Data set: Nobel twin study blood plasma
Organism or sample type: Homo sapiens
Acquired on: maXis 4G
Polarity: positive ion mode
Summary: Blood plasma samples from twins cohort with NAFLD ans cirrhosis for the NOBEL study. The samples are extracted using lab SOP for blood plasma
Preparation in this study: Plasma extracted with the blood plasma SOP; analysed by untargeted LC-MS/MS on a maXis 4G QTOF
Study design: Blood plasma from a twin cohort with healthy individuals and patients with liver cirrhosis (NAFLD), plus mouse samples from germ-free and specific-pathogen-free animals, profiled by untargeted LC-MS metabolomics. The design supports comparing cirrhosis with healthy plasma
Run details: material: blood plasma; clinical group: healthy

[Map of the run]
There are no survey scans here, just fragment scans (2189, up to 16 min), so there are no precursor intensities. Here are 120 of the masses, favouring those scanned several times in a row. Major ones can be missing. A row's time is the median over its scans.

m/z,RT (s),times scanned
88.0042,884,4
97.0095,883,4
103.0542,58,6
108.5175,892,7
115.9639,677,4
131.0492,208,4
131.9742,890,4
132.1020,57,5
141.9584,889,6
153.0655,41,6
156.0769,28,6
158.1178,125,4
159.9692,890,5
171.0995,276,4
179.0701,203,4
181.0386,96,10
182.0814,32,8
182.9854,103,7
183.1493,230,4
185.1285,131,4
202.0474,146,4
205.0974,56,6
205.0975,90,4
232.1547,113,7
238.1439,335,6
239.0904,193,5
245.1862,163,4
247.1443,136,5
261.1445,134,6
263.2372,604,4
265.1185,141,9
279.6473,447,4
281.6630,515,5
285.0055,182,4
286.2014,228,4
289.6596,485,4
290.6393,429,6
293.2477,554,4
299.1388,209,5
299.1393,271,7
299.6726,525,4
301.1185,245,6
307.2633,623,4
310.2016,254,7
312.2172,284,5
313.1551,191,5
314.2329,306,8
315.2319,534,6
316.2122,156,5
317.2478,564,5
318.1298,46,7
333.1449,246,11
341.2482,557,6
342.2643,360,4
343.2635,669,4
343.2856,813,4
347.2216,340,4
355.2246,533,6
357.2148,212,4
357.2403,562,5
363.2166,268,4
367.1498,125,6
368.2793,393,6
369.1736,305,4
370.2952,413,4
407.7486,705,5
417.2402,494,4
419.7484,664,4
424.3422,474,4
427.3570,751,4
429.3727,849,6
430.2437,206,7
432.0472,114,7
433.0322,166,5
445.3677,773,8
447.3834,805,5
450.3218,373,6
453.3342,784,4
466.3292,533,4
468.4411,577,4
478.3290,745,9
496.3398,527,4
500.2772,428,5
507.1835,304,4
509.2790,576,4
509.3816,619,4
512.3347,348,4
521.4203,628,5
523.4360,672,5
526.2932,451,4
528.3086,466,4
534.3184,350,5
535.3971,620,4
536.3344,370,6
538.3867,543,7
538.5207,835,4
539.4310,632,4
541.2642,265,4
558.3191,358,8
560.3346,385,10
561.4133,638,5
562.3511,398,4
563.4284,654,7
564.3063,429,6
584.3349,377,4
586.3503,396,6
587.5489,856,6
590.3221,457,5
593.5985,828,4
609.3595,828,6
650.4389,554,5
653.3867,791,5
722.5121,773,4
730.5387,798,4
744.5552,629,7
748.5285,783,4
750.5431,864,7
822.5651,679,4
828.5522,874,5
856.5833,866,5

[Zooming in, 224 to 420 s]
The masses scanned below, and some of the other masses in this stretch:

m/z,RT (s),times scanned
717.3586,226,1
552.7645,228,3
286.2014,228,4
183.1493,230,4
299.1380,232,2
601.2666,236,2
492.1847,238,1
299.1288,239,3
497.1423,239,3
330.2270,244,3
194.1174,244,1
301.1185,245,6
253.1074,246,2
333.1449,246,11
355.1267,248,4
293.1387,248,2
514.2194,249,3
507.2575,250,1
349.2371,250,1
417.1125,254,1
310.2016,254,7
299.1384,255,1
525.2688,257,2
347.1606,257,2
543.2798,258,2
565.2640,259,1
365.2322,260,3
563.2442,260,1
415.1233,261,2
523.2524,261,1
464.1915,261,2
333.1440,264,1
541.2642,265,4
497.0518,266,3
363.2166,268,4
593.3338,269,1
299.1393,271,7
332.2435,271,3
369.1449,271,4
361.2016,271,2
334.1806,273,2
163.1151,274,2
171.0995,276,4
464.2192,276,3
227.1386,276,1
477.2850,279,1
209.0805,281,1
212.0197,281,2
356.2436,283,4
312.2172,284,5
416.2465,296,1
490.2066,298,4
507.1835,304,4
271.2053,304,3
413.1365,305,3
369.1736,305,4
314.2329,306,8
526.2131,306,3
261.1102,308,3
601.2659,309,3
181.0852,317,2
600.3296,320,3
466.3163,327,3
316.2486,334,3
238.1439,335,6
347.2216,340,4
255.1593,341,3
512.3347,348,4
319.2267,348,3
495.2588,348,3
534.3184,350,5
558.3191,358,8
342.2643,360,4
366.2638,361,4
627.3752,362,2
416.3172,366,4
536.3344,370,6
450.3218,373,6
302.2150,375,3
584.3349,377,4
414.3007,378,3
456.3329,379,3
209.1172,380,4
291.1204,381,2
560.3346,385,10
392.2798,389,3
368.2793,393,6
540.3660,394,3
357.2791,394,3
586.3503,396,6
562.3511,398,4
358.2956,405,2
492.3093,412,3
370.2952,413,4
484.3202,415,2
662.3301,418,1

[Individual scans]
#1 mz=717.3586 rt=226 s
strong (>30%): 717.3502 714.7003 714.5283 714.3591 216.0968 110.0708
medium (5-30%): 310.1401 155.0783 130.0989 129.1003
By mass alone: 110.0708 C5H8N3+. No confident formula. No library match.

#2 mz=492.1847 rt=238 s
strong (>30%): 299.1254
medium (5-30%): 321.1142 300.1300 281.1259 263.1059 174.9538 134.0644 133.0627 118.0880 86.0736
No confident formula. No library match.

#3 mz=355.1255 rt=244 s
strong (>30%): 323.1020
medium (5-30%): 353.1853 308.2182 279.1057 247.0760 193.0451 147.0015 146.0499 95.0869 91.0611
Tentative composition C17H20N2NaO5+. This scan alone may not settle the call.

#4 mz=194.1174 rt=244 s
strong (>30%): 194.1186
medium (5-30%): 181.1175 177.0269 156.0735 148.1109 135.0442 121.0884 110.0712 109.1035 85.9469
Tentative composition C11H16NO2+.

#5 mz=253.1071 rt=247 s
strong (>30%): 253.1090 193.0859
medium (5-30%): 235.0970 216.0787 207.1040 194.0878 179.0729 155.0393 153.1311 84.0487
Mass differences fit H2O to 235.0970, C2H4O2 to 193.0859. Ranked ion formulas (unconfirmed): C13H17O5+, score 0.37. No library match.

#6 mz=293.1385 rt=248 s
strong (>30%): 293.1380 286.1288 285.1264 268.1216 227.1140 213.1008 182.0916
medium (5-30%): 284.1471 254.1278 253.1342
Tentative composition C16H21O5+. This scan alone may not settle the call. Some main peaks are unassigned, so the spectrum may be mixed.

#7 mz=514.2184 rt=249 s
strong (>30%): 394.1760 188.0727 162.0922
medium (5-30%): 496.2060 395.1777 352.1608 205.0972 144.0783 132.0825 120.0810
Tentative composition C26H32N3O8+.
Peak formulas, by exact mass: 120.0810 C8H10N+; 162.0922 C10H12NO+; 205.0972 C11H13N2O2+; 394.1760 C22H24N3O4+; 496.2060 C26H30N3O7+ (loss of H2O)

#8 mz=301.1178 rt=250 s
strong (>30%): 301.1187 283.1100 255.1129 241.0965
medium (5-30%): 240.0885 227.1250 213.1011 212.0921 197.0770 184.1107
Tentative composition C16H17N2O4+.

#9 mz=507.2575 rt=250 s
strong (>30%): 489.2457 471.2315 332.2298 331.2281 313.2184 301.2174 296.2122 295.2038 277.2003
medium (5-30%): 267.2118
Tentative composition C27H39O9+. This scan alone may not settle the call.

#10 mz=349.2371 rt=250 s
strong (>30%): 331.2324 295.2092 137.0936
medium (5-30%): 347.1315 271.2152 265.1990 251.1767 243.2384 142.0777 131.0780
Tentative composition C21H33O4+. Some main peaks are unassigned, so the spectrum may be mixed.

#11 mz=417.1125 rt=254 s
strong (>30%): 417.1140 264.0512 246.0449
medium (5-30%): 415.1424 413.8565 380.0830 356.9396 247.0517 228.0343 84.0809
By mass alone: 84.0809 C5H10N+. No confident formula. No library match.

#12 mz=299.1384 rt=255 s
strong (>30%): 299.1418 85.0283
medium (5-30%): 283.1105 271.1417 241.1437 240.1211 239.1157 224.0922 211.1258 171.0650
By mass alone: 85.0283 C4H5O2+. No confident formula. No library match.

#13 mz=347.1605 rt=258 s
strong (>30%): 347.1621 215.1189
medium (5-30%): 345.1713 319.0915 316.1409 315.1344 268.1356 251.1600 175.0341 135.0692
Mass differences fit CH4O to 315.1344, C5H8O4 to 215.1189. No confident formula. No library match.

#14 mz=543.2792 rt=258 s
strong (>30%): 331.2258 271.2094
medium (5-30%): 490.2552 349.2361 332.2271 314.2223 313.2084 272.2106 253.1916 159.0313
The ion is C27H43O11+. This scan alone may not settle the call.

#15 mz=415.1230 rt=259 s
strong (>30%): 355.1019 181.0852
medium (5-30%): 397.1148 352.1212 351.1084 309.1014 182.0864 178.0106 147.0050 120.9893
Mass differences fit C2H4O2 to 355.1019. No confident formula. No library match.

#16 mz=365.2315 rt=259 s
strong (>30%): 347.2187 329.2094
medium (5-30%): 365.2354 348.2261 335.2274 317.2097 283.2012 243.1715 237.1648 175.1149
Tentative composition C21H33O5+.

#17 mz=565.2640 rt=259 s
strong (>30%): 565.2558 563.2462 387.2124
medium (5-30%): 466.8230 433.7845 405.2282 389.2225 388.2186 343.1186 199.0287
Tentative composition C27H42NaO11+. This ion alone may not settle the call.

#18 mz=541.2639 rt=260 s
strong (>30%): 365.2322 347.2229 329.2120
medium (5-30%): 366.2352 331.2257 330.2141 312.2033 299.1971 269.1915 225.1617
Likely formula C27H40O11 ([M+H]+, ion C27H41O11+).

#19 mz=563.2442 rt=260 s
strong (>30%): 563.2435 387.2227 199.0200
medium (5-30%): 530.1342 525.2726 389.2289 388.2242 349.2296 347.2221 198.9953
Comes out with scan 18, and the two masses fit one molecule, C27H40O11, as [M+H]+ there and [M+Na]+ here. So this ion is probably C27H40NaO11+.

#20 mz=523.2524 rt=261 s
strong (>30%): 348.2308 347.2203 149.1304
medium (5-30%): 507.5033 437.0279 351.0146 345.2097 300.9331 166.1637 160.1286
Tentative composition C27H39O10+. This scan alone may not settle the call. Some main peaks are unassigned, so the spectrum may be mixed.

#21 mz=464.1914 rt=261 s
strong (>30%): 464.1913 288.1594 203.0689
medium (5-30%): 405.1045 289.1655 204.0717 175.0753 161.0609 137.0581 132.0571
Tentative composition C23H30NO9+.
Peak formulas, by exact mass: 175.0753 C11H11O2+; 288.1594 C17H22NO3+; 464.1913 C23H30NO9+ precursor

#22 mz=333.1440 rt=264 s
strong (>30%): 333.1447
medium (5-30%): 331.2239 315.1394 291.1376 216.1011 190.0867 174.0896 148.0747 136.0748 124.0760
Tentative composition C17H21N2O5+. This scan alone may not settle the call.

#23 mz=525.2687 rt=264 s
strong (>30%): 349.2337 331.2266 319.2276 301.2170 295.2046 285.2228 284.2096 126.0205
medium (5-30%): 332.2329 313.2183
Tentative composition C27H41O10+.

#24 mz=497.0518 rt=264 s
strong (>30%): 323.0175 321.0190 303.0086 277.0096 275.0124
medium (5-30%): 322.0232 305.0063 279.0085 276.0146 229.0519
[M+H]+ of C21H18Cl2N2O8; probably O=C1Nc2ccc(Cl)cc2C(c2ccccc2Cl)=NC1OC1OC(C(=O)O)C(O)C(O)C1O or a near isomer.
Peak formulas, by exact mass: 229.0519 C13H10ClN2+; 279.0085 C13H9Cl2N2O+; 303.0086 C15H9Cl2N2O+; 305.0063 C11H10ClO8+; 321.0190 C15H11Cl2N2O2+

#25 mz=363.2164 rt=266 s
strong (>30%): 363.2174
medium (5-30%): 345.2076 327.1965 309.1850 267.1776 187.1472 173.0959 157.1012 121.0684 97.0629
Likely formula C21H30O5 ([M+H]+, ion C21H31O5+).

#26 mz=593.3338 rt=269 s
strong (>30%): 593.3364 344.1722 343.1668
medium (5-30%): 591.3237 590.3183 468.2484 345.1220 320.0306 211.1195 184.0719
Likely formula C33H44N4O6 ([M+H]+, ion C33H45N4O6+). This scan alone may not settle the call.
Chance of each structure for C33H44N4O6 [M+H]+: CCC1=C(C)C(=O)NC1CC1=NC(=Cc2[nH]c(CC3NC(=O)C(CC)C3C)c(C)c2CCC(=O)O)C(CCC(=O)O)=C1C (in silico) 10%; CCC=C(C)C(Cc1[nH]c(C=C2N=C(CC3NC(=O)C(C)=C3CC)C(C)=C2CCC(=O)O)c(CCC(=O)O)c1C)NC=O 3%; something else 87%
Peak formulas, by exact mass: 184.0719 C7H10N3O3+; 211.1195 C9H15N4O2+; 343.1668 C22H21N3O+•; 344.1722 C19H24N2O4+•; 468.2484 C26H34N3O5+; 593.3364 C33H45N4O6+ precursor

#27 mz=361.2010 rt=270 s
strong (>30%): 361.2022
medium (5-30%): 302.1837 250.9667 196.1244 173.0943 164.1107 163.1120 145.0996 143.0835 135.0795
Tentative composition C21H29O5+.

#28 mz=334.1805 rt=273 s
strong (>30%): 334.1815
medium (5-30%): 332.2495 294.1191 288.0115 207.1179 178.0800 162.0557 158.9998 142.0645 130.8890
No confident formula. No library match.

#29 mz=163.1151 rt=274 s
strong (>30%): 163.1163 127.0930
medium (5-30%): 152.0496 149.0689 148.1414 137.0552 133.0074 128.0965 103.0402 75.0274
Tentative composition C8H19OS+. This scan alone may not settle the call.

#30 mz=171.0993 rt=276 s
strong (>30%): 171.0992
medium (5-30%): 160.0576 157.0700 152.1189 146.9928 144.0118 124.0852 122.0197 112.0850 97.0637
Tentative composition C7H16NaO3+.

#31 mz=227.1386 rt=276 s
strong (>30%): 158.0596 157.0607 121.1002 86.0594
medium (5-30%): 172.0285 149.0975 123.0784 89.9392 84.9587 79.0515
Tentative composition C11H19N2O3+. This scan alone may not settle the call.

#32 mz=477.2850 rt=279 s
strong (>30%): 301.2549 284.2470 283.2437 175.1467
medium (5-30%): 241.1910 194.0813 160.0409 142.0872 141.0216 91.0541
The ion is C27H41O7+.

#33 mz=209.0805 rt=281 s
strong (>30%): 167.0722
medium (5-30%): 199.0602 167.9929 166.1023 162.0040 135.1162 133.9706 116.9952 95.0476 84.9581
Tentative composition C11H13O4+. This scan alone may not settle the call. Some main peaks are unassigned, so the spectrum may be mixed.

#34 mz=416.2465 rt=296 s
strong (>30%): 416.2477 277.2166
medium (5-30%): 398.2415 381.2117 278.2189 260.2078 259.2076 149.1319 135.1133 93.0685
Tentative composition C21H38NO5S+.

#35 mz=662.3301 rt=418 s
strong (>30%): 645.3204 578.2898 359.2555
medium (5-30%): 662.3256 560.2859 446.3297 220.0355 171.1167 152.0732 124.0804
Tentative composition C31H53NO12P+. This ion alone may not settle the call.

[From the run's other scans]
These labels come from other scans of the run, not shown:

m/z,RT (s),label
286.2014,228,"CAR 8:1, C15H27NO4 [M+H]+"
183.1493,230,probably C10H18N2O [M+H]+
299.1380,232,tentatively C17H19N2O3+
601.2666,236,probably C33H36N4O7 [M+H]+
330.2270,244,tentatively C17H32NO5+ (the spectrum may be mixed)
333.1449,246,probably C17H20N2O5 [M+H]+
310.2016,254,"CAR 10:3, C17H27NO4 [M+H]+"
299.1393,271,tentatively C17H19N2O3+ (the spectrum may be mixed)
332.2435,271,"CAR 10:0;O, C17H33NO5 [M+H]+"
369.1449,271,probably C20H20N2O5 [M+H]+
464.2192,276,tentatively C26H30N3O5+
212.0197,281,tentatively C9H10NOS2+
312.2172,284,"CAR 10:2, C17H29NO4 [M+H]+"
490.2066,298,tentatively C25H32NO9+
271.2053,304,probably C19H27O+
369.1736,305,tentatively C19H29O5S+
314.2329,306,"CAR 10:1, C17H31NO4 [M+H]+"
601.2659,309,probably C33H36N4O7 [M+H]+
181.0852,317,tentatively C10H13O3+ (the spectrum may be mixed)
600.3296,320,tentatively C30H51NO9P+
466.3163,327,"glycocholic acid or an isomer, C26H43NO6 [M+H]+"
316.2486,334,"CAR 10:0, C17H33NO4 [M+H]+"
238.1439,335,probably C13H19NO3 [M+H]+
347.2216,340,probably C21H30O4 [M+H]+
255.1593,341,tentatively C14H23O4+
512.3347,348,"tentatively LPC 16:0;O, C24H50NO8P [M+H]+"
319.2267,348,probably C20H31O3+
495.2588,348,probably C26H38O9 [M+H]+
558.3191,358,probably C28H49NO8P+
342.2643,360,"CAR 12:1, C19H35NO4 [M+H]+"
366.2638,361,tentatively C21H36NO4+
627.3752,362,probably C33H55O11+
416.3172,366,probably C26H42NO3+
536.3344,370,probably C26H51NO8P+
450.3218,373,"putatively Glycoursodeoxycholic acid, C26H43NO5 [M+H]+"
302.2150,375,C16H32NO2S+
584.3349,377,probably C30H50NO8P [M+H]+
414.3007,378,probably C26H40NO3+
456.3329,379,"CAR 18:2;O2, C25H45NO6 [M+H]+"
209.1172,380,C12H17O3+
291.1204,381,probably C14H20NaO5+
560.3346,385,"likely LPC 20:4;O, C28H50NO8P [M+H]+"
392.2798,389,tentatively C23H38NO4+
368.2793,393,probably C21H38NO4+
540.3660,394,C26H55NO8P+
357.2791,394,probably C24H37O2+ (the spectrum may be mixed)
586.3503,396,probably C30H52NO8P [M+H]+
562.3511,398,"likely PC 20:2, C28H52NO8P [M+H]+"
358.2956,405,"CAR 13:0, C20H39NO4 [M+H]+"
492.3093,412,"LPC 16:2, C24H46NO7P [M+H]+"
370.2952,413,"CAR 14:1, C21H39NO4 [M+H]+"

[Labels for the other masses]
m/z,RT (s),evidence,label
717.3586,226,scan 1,unassigned
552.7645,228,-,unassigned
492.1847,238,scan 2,unassigned
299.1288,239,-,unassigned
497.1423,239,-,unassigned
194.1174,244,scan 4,tentatively C11H16NO2+
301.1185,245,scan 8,tentatively C16H17N2O4+
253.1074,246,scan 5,unassigned
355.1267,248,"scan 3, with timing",probably [M+Na]+ of the molecule that gives 333.1449 (C17H20N2O5)
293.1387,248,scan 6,tentatively C16H21O5+ (the spectrum may be mixed)
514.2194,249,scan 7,tentatively C26H32N3O8+
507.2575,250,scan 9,tentatively C27H39O9+
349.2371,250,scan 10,tentatively C21H33O4+ (the spectrum may be mixed)
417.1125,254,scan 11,unassigned
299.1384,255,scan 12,unassigned
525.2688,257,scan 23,tentatively C27H41O10+
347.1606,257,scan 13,unassigned
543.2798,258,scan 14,probably C27H43O11+
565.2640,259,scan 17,tentatively C27H42NaO11+
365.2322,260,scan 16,tentatively C21H33O5+
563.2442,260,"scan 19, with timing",probably [M+Na]+ of the molecule that gives 541.2642 (C27H40O11)
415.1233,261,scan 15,unassigned
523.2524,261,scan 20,tentatively C27H39O10+ (the spectrum may be mixed)
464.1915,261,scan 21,tentatively C23H30NO9+
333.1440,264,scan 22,tentatively C17H21N2O5+
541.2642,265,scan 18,probably C27H40O11 [M+H]+
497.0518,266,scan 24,"likely O=C1Nc2ccc(Cl)cc2C(c2ccccc2Cl)=NC1OC1OC(C(=O)O)C(O)C(O)C1O or an isomer, C21H18Cl2N2O8 [M+H]+"
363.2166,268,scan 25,probably C21H30O5 [M+H]+
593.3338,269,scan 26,probably C33H44N4O6 [M+H]+
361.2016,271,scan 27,tentatively C21H29O5+
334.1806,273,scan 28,unassigned
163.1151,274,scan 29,tentatively C8H19OS+
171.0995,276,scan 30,tentatively C7H16NaO3+
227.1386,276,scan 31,tentatively C11H19N2O3+
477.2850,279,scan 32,probably C27H41O7+
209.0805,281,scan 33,tentatively C11H13O4+ (the spectrum may be mixed)
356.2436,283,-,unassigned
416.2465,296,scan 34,tentatively C21H38NO5S+
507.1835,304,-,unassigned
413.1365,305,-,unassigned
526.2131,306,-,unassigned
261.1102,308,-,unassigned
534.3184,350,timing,probably [M+Na]+ of the molecule that gives 512.3347 (tentatively LPC 16:0;O)
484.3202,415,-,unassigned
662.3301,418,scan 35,tentatively C31H53NO12P+

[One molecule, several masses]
- At 246 s, 2 masses probably come from one molecule, C17H20N2O5: 333.1449 [M+H]+ and 355.1267 [M+Na]+.
- At 265 s, 2 masses probably come from one molecule, C27H40O11: 541.2642 [M+H]+ and 563.2442 [M+Na]+.
- At 348 s, 2 masses probably come from one molecule, tentatively LPC 16:0;O (C24H50NO8P): 512.3347 [M+H]+ and 534.3184 [M+Na]+.